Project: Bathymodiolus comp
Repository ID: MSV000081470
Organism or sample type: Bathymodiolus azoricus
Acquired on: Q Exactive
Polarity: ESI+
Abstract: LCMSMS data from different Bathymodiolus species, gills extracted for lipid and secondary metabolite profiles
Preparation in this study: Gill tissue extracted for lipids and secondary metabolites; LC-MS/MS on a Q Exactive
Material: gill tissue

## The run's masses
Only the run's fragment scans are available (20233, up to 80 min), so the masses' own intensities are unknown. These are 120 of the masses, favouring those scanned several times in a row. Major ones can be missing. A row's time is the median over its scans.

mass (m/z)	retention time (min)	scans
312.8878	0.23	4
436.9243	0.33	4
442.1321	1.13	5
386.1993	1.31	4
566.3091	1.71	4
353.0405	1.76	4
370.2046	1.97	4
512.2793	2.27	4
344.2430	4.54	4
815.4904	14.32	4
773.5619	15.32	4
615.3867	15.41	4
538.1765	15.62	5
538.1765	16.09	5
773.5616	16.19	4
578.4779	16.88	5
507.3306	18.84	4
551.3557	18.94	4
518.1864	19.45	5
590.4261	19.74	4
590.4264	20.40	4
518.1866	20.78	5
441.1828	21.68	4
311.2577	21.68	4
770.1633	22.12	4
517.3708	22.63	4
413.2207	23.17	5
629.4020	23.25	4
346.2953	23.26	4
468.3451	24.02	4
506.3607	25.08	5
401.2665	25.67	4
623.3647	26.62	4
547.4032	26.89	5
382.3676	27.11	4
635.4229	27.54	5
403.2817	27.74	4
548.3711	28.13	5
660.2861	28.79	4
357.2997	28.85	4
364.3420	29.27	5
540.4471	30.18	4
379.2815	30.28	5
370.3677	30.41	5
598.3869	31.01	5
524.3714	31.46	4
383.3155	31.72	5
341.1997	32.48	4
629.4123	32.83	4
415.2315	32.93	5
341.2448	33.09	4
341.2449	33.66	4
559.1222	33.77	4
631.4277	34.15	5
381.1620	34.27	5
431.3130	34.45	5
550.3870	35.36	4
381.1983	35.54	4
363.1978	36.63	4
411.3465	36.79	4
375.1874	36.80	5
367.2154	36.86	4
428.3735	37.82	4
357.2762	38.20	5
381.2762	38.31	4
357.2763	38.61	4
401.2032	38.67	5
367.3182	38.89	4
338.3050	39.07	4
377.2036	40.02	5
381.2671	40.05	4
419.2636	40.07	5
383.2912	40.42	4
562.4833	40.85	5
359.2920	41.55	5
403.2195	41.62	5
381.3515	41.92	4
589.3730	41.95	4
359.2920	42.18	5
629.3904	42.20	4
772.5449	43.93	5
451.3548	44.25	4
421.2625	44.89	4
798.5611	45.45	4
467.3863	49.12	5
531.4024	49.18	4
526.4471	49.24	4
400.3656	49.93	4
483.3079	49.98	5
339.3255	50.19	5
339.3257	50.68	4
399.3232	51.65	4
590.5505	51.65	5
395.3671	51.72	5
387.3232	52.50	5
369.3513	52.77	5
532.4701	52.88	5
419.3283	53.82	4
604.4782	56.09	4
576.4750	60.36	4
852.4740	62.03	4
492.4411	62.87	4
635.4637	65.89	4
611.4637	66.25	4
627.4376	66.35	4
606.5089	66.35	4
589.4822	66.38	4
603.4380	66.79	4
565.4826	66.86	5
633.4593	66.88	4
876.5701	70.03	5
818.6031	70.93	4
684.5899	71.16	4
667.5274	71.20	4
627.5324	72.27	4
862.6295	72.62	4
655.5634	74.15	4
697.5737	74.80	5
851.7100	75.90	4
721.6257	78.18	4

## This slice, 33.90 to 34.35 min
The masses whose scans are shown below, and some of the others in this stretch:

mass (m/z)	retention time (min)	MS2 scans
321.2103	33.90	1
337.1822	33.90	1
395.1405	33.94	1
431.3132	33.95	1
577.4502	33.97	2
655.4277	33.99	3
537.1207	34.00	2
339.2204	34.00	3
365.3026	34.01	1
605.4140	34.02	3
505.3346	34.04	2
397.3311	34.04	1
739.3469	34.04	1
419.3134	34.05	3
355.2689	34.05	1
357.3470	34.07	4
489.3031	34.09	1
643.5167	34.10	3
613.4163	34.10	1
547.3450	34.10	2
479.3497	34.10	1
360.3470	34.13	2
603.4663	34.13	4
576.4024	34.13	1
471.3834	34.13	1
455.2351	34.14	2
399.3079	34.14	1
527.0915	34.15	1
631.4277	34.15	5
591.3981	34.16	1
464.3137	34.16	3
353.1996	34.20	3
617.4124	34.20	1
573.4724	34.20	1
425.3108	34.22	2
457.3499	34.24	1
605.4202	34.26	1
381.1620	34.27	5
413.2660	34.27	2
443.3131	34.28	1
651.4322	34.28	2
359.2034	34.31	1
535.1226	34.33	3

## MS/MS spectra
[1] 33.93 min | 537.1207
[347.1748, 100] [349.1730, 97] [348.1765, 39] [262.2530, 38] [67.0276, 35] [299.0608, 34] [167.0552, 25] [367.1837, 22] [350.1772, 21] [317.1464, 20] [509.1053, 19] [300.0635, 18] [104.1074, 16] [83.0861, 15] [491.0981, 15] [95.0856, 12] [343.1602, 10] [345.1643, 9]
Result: Fragments with one fitting formula: 104.1074 C5H14NO+, 95.0856 C7H11+, 83.0861 C6H11+. No confident formula. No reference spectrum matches.

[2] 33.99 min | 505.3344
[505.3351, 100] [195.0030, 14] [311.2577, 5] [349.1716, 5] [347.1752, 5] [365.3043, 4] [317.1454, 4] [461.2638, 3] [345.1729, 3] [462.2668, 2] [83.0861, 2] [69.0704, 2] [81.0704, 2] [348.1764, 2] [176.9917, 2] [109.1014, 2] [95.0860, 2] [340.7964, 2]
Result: Ion formula probably C24H50NaO9+. Another ion of the same compound would help confirm this.

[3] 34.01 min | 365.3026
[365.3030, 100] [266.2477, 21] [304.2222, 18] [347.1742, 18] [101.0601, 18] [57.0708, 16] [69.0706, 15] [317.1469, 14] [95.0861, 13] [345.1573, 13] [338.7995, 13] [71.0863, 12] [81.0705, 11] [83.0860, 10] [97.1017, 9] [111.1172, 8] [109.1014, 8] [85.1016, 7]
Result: Ion formula probably C21H42NaO3+. Estimated probability 0.59.
Fragment ions:
  57.0708 C4H9+
  69.0706 C5H9+
  71.0863 C5H11+
  81.0705 C6H9+
  83.0860 C6H11+
  85.1016 C6H13+
  95.0861 C7H11+
  97.1017 C7H13+
  101.0601 C5H9O2+
  109.1014 C8H13+
  111.1172 C8H15+
  365.3030 precursor

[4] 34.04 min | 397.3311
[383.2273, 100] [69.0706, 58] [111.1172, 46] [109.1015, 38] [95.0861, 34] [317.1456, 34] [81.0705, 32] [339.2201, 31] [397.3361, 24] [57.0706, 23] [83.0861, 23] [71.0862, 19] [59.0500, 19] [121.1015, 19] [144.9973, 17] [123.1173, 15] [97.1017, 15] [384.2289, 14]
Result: Ion C24H45O4+, likely [M+H]+ of C24H44O4; structure open. Estimated probability 0.78.
Fragment ions:
  57.0706 C4H9+
  59.0500 C3H7O+
  69.0706 C5H9+
  71.0862 C5H11+
  81.0705 C6H9+
  83.0861 C6H11+
  95.0861 C7H11+
  97.1017 C7H13+
  109.1015 C8H13+
  111.1172 C8H15+
  121.1015 C9H13+
  123.1173 C9H15+
  397.3361 precursor

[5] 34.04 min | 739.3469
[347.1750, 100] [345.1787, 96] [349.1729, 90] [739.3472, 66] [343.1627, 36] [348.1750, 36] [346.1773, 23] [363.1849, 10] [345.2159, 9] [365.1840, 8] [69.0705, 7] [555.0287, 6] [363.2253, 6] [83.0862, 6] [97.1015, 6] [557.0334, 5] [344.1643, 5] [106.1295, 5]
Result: Fragments with one fitting formula: 97.1015 C7H13+, 83.0862 C6H11+, 69.0705 C5H9+. No confident formula. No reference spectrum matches.

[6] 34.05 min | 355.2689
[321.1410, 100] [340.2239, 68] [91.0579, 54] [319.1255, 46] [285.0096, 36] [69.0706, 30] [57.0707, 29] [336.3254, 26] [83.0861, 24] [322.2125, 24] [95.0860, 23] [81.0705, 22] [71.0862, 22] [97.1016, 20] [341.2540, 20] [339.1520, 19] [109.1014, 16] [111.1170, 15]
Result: Fragments with one fitting formula: 111.1170 C8H15+, 109.1014 C8H13+, 97.1016 C7H13+, 95.0860 C7H11+, 83.0861 C6H11+, 81.0705 C6H9+, 71.0862 C5H11+, 69.0706 C5H9+. No confident formula. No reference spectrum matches.

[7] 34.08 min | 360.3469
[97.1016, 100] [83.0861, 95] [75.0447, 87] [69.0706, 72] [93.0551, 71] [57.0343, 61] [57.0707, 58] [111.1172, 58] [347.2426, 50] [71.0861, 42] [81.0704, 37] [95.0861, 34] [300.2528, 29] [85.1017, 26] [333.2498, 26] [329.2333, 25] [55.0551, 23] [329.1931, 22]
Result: Ion C21H46NO3+, likely [M+NH4]+ of C21H42O3; structure open. Estimated probability 0.80.
Fragment ions:
  55.0551 C4H7+
  57.0343 C3H5O+
  57.0707 C4H9+
  69.0706 C5H9+
  71.0861 C5H11+
  75.0447 C3H7O2+
  81.0704 C6H9+
  83.0861 C6H11+
  85.1017 C6H13+
  93.0551 C3H9O3+
  95.0861 C7H11+
  97.1016 C7H13+
  111.1172 C8H15+

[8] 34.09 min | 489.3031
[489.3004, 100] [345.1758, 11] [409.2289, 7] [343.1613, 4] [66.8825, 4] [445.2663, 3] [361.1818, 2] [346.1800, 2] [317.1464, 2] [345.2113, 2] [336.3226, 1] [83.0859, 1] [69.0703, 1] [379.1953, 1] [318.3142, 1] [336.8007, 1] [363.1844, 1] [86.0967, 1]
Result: Fragments with one fitting formula: 86.0967 C5H12N+, 83.0859 C6H11+, 69.0703 C5H9+. No confident formula. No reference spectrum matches.

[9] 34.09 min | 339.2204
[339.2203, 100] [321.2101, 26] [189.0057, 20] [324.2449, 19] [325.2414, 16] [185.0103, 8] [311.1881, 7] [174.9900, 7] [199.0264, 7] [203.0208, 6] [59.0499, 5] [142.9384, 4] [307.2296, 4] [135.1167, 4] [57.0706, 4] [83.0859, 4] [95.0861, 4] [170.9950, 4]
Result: Neutral losses: H2O to 321.2101. Fragments with one fitting formula: 135.1167 C10H15+, 95.0861 C7H11+, 83.0859 C6H11+, 59.0499 C3H7O+, 57.0706 C4H9+. No confident formula. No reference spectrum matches.

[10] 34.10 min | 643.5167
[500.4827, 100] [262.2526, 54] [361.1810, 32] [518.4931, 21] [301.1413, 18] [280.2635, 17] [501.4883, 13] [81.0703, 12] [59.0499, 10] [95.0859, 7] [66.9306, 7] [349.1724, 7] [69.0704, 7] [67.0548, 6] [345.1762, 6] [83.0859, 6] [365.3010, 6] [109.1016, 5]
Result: Tentatively CCCCCCCCCC=CCCC=CC(O)C(COP(=O)(O)CCN)NC(=O)CCCCCCCCCCCCCCC or a related isomer (C36H71N2O5P, [M+H]+). Estimated probability 0.52.
Structure candidates for C36H71N2O5P [M+H]+, most likely first:
  0.37 CCCCCCCCCC=CCCC=CC(O)C(COP(=O)(O)CCN)NC(=O)CCCCCCCCCCCCCCC
  0.63 other
Fragment ions:
  59.0499 C3H7O+
  67.0548 C5H7+
  69.0704 C5H9+
  81.0703 C6H9+
  83.0859 C6H11+
  95.0859 C7H11+
  109.1016 C8H13+
  280.2635 C18H34NO+
  500.4827 C34H62NO+
  518.4931 C34H64NO2+

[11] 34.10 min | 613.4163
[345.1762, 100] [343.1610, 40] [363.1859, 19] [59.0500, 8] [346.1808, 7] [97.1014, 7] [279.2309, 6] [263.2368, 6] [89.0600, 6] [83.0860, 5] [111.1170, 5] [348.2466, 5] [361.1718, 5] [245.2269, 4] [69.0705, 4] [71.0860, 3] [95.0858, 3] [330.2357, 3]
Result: Fragments with one fitting formula: 97.1014 C7H13+, 89.0600 C4H9O2+, 83.0860 C6H11+. No confident formula. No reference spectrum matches.

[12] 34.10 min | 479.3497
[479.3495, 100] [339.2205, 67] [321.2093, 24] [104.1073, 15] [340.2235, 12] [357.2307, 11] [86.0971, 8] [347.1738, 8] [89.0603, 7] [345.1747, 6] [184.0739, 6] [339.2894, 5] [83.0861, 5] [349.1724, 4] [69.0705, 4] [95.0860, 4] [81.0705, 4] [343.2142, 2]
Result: Fragments with one fitting formula: 104.1073 C5H14NO+, 95.0860 C7H11+, 89.0603 C4H9O2+, 86.0971 C5H12N+, 83.0861 C6H11+, 81.0705 C6H9+, 69.0705 C5H9+. No confident formula. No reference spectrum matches.

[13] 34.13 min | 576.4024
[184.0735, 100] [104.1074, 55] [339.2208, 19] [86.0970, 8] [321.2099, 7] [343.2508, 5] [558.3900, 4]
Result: LPC 22:2, C30H58NO7P, [M+H]+; lysophosphatidylcholine by its class-specific fragments. Double-bond position and branching are not determined.
Fragment ions:
  86.0970 C5H12N+
  104.1074 C5H14NO+
  184.0735 C5H15NO4P+

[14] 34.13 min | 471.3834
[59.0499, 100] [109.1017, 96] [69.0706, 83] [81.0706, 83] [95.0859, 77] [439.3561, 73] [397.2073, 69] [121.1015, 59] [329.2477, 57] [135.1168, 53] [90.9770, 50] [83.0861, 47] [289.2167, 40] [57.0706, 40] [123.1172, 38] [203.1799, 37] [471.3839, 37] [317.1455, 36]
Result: Ion C31H51O3+, likely [M+H]+ of C31H50O3; structure open. Estimated probability 0.83.
Fragment ions:
  57.0706 C4H9+
  59.0499 C3H7O+
  69.0706 C5H9+
  81.0706 C6H9+
  83.0861 C6H11+
  95.0859 C7H11+
  109.1017 C8H13+
  121.1015 C9H13+
  123.1172 C9H15+
  135.1168 C10H15+
  203.1799 C15H23+
  289.2167 C19H29O2+
  329.2477 C22H33O2+
  471.3839 precursor

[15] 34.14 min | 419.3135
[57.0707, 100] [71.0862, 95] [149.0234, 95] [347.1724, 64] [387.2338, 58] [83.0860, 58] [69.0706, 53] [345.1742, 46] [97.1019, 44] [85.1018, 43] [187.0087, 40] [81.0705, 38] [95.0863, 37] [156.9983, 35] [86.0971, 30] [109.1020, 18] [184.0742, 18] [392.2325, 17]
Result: Fragments with one fitting formula: 109.1020 C8H13+, 97.1019 C7H13+, 95.0863 C7H11+, 86.0971 C5H12N+, 85.1018 C6H13+, 83.0860 C6H11+, 81.0705 C6H9+, 71.0862 C5H11+, 69.0706 C5H9+. No confident formula. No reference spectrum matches.

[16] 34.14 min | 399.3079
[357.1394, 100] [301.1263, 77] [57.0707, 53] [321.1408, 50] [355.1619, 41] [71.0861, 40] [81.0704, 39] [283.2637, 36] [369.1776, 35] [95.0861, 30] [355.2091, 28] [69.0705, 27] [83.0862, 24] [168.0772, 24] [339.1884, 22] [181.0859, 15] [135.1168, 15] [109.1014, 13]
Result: Fragments with one fitting formula: 168.0772 C7H10N3O2+, 135.1168 C10H15+, 109.1014 C8H13+, 95.0861 C7H11+, 83.0862 C6H11+, 81.0704 C6H9+, 71.0861 C5H11+, 69.0705 C5H9+. No confident formula. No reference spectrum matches.

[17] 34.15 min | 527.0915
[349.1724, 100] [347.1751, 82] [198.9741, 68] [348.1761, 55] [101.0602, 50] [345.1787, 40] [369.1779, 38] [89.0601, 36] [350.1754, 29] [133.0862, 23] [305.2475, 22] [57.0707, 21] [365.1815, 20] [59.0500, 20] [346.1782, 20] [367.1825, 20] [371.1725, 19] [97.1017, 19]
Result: Fragments with one fitting formula: 133.0862 C6H13O3+, 101.0602 C5H9O2+, 97.1017 C7H13+, 89.0601 C4H9O2+. No confident formula. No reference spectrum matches.

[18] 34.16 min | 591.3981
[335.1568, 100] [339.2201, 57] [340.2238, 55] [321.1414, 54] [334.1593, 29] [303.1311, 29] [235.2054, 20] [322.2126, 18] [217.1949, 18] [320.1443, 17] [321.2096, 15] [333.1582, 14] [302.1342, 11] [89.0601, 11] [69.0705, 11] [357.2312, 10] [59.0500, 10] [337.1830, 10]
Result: Fragments with one fitting formula: 89.0601 C4H9O2+, 69.0705 C5H9+. No confident formula. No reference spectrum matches.

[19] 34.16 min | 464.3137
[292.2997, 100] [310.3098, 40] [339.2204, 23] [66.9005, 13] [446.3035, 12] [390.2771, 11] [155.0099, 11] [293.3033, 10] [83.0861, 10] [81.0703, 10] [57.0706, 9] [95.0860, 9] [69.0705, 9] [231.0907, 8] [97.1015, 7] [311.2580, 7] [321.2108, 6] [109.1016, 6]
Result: Probably LPE O-18:2, C23H46NO6P, as [M+H]+. Estimated probability 0.82.
Fragment ions:
  57.0706 C4H9+
  69.0705 C5H9+
  81.0703 C6H9+
  83.0861 C6H11+
  95.0860 C7H11+
  97.1015 C7H13+
  109.1016 C8H13+
  155.0099 C3H8O5P+
  292.2997 C20H38N+
  311.2580 C19H35O3+
  390.2771 C20H41NO4P+ (C3H6O2 lost)
  446.3035 C23H45NO5P+ (H2O lost)

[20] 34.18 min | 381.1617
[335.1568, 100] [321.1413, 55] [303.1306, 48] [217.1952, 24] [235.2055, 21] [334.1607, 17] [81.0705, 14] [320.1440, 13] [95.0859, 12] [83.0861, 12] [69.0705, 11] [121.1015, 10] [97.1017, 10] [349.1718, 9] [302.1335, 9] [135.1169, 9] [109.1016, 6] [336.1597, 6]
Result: Neutral losses: CH2O2 to 335.1568, C2H4O2 to 321.1413. Ranked ion formulas (unconfirmed): C13H25N4O9+, score 0.61; C22H22FN2O3+, score 0.16. Top candidate: [M+H]+ of C13H24N4O9. Under C13H25N4O9+: fragment formulas: 335.1568 C12H23N4O7+, 321.1413 C11H21N4O7+, 303.1306 C11H19N4O6+, 135.1169 C10H15+, 121.1015 C9H13+, 109.1016 C8H13+, 97.1017 C7H13+, 95.0859 C7H11+, 83.0861 C6H11+, 81.0705 C6H9+, 69.0705 C5H9+. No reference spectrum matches.

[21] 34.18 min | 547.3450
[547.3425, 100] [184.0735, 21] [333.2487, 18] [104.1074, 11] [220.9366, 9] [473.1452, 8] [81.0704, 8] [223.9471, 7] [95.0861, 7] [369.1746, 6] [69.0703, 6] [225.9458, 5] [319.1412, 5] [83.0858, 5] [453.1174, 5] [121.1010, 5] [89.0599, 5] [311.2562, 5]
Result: Fragments with one fitting formula: 121.1010 C9H13+, 104.1074 C5H14NO+, 95.0861 C7H11+, 89.0599 C4H9O2+, 83.0858 C6H11+, 81.0704 C6H9+, 69.0703 C5H9+. No confident formula. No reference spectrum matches.

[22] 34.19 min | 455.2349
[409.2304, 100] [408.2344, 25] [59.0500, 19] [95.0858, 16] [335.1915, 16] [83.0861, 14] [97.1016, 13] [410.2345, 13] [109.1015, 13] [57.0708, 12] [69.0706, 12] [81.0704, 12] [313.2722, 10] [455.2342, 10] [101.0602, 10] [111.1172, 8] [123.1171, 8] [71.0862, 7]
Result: Neutral losses: CH2O2 to 409.2304. Fragments with one fitting formula: 123.1171 C9H15+, 111.1172 C8H15+, 109.1015 C8H13+, 101.0602 C5H9O2+, 97.1016 C7H13+, 95.0858 C7H11+, 83.0861 C6H11+, 81.0704 C6H9+, 71.0862 C5H11+, 69.0706 C5H9+. No confident formula. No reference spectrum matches.

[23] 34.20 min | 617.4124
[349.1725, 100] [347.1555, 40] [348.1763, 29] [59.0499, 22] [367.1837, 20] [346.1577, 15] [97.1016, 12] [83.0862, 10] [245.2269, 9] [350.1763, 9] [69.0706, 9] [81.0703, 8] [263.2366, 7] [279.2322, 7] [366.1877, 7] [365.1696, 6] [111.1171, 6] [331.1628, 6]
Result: Fragments with one fitting formula: 111.1171 C8H15+, 97.1016 C7H13+, 83.0862 C6H11+, 81.0703 C6H9+, 69.0706 C5H9+. No confident formula. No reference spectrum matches.

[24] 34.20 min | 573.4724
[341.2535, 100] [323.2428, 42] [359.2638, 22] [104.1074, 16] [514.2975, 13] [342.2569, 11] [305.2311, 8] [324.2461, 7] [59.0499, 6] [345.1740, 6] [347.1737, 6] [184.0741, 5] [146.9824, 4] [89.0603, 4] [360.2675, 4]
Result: Fragments with one fitting formula: 104.1074 C5H14NO+, 59.0499 C3H7O+. No confident formula. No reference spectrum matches.

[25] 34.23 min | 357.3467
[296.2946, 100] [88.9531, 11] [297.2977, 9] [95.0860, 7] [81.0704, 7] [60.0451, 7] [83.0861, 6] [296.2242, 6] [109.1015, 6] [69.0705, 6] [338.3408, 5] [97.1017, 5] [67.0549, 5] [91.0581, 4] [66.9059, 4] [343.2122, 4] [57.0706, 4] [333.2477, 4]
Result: Fragments with one fitting formula: 109.1015 C8H13+, 97.1017 C7H13+, 95.0860 C7H11+, 83.0861 C6H11+, 81.0704 C6H9+, 69.0705 C5H9+, 60.0451 C2H6NO+. Ranked ion formulas (unconfirmed): C21H45N2O2+, score 0.31. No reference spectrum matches.

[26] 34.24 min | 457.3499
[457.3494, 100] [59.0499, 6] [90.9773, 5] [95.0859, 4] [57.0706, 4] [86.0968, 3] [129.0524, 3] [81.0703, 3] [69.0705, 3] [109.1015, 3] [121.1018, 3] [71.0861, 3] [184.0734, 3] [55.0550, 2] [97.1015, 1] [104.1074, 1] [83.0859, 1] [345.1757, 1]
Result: Fragments with one fitting formula: 121.1018 C9H13+, 109.1015 C8H13+, 104.1074 C5H14NO+, 97.1015 C7H13+, 95.0859 C7H11+, 86.0968 C5H12N+, 83.0859 C6H11+, 81.0703 C6H9+, 71.0861 C5H11+, 69.0705 C5H9+, 57.0706 C4H9+. No confident formula. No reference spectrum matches.

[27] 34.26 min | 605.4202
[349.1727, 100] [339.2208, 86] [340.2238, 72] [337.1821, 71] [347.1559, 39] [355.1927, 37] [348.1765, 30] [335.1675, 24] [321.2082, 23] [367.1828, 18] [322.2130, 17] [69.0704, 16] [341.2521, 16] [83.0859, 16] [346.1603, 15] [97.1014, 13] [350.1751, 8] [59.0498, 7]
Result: Fragments with one fitting formula: 97.1014 C7H13+, 83.0859 C6H11+, 69.0704 C5H9+, 59.0498 C3H7O+. No confident formula. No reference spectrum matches.

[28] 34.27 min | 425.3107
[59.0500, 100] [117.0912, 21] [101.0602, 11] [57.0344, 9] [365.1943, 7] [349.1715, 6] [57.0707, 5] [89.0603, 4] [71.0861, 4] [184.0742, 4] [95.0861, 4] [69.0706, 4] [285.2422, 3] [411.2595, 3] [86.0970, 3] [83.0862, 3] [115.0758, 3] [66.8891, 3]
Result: [M+H]+ of C21H44O8; best candidate, uncertain: PPG (7), CC(O)COC(C)COC(C)COC(C)COC(C)COC(C)COC(C)CO. Estimated probability 0.69.
Structure candidates for C21H44O8 [M+H]+, most likely first:
  0.69 PPG (7), CC(O)COC(C)COC(C)COC(C)COC(C)COC(C)COC(C)CO
  0.31 other
Fragment ions:
  57.0344 C3H5O+
  57.0707 C4H9+
  59.0500 C3H7O+
  89.0603 C4H9O2+
  101.0602 C5H9O2+
  117.0912 C6H13O2+

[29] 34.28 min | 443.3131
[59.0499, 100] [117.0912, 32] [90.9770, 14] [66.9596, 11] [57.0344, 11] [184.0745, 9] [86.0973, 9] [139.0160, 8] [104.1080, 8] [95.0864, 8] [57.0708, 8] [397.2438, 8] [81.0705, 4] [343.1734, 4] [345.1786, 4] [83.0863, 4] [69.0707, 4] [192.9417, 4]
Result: Fragments with one fitting formula: 117.0912 C6H13O2+, 95.0864 C7H11+, 86.0973 C5H12N+. No confident formula. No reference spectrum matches.

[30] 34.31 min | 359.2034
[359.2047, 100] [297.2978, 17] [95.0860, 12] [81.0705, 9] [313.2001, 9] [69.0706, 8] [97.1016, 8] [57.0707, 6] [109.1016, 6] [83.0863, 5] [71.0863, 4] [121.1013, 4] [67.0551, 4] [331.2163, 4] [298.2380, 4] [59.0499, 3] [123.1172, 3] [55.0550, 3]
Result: Neutral losses: CH2O2 to 313.2001. Fragments with one fitting formula: 123.1172 C9H15+, 121.1013 C9H13+, 109.1016 C8H13+, 97.1016 C7H13+, 95.0860 C7H11+, 83.0863 C6H11+, 81.0705 C6H9+, 71.0863 C5H11+, 69.0706 C5H9+. No confident formula. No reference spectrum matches.

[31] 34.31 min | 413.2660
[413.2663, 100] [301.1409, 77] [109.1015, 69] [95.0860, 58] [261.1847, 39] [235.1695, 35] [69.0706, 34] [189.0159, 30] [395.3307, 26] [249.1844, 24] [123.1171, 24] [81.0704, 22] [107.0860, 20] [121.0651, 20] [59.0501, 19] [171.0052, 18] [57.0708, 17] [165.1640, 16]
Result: Fragments with one fitting formula: 165.1640 C12H21+, 123.1171 C9H15+, 121.0651 C8H9O+, 109.1015 C8H13+, 107.0860 C8H11+, 95.0860 C7H11+, 81.0704 C6H9+, 69.0706 C5H9+. No confident formula. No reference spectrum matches.

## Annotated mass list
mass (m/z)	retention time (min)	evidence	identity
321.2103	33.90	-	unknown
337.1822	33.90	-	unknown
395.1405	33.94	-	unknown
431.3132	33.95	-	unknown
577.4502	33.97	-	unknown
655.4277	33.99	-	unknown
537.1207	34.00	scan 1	unknown
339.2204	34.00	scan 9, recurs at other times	unknown (perhaps background, or a peak's tail)
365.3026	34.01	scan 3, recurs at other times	tentatively C21H42NaO3+ (perhaps background, or a peak's tail)
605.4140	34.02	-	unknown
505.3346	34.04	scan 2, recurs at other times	tentatively C24H50NaO9+ (perhaps background, or a peak's tail)
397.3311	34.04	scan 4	probably C24H44O4 [M+H]+
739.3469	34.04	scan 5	unknown
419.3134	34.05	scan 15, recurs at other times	unknown (perhaps background, or a peak's tail)
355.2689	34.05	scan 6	unknown
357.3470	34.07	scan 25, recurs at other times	unknown (perhaps background, or a peak's tail)
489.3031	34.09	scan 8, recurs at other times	unknown (perhaps background, or a peak's tail)
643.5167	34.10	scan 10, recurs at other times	tentatively CCCCCCCCCC=CCCC=CC(O)C(COP(=O)(O)CCN)NC(=O)CCCCCCCCCCCCCCC or an isomer, C36H71N2O5P [M+H]+ (perhaps background, or a peak's tail)
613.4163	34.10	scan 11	unknown
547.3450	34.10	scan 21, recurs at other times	unknown (perhaps background, or a peak's tail)
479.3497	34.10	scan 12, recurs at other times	unknown (perhaps background, or a peak's tail)
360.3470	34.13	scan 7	probably C21H42O3 [M+NH4]+
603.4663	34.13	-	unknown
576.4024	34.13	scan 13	LPC 22:2, C30H58NO7P [M+H]+
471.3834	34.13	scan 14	probably C31H50O3 [M+H]+
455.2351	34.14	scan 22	unknown
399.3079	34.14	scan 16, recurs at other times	unknown (perhaps background, or a peak's tail)
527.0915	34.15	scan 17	unknown
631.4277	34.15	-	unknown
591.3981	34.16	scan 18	unknown
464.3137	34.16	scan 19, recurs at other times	likely LPE O-18:2, C23H46NO6P [M+H]+ (perhaps background, or a peak's tail)
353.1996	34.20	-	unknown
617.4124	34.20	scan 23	unknown
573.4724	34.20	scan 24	unknown
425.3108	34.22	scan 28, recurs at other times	tentatively PPG (7), C21H44O8 [M+H]+, usually a lab contaminant (perhaps background, or a peak's tail)
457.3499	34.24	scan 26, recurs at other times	unknown (perhaps background, or a peak's tail)
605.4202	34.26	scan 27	unknown
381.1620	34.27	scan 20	unknown
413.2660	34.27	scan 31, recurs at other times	unknown (perhaps background, or a peak's tail)
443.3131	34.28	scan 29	unknown
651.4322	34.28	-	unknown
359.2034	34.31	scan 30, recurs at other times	unknown (perhaps background, or a peak's tail)
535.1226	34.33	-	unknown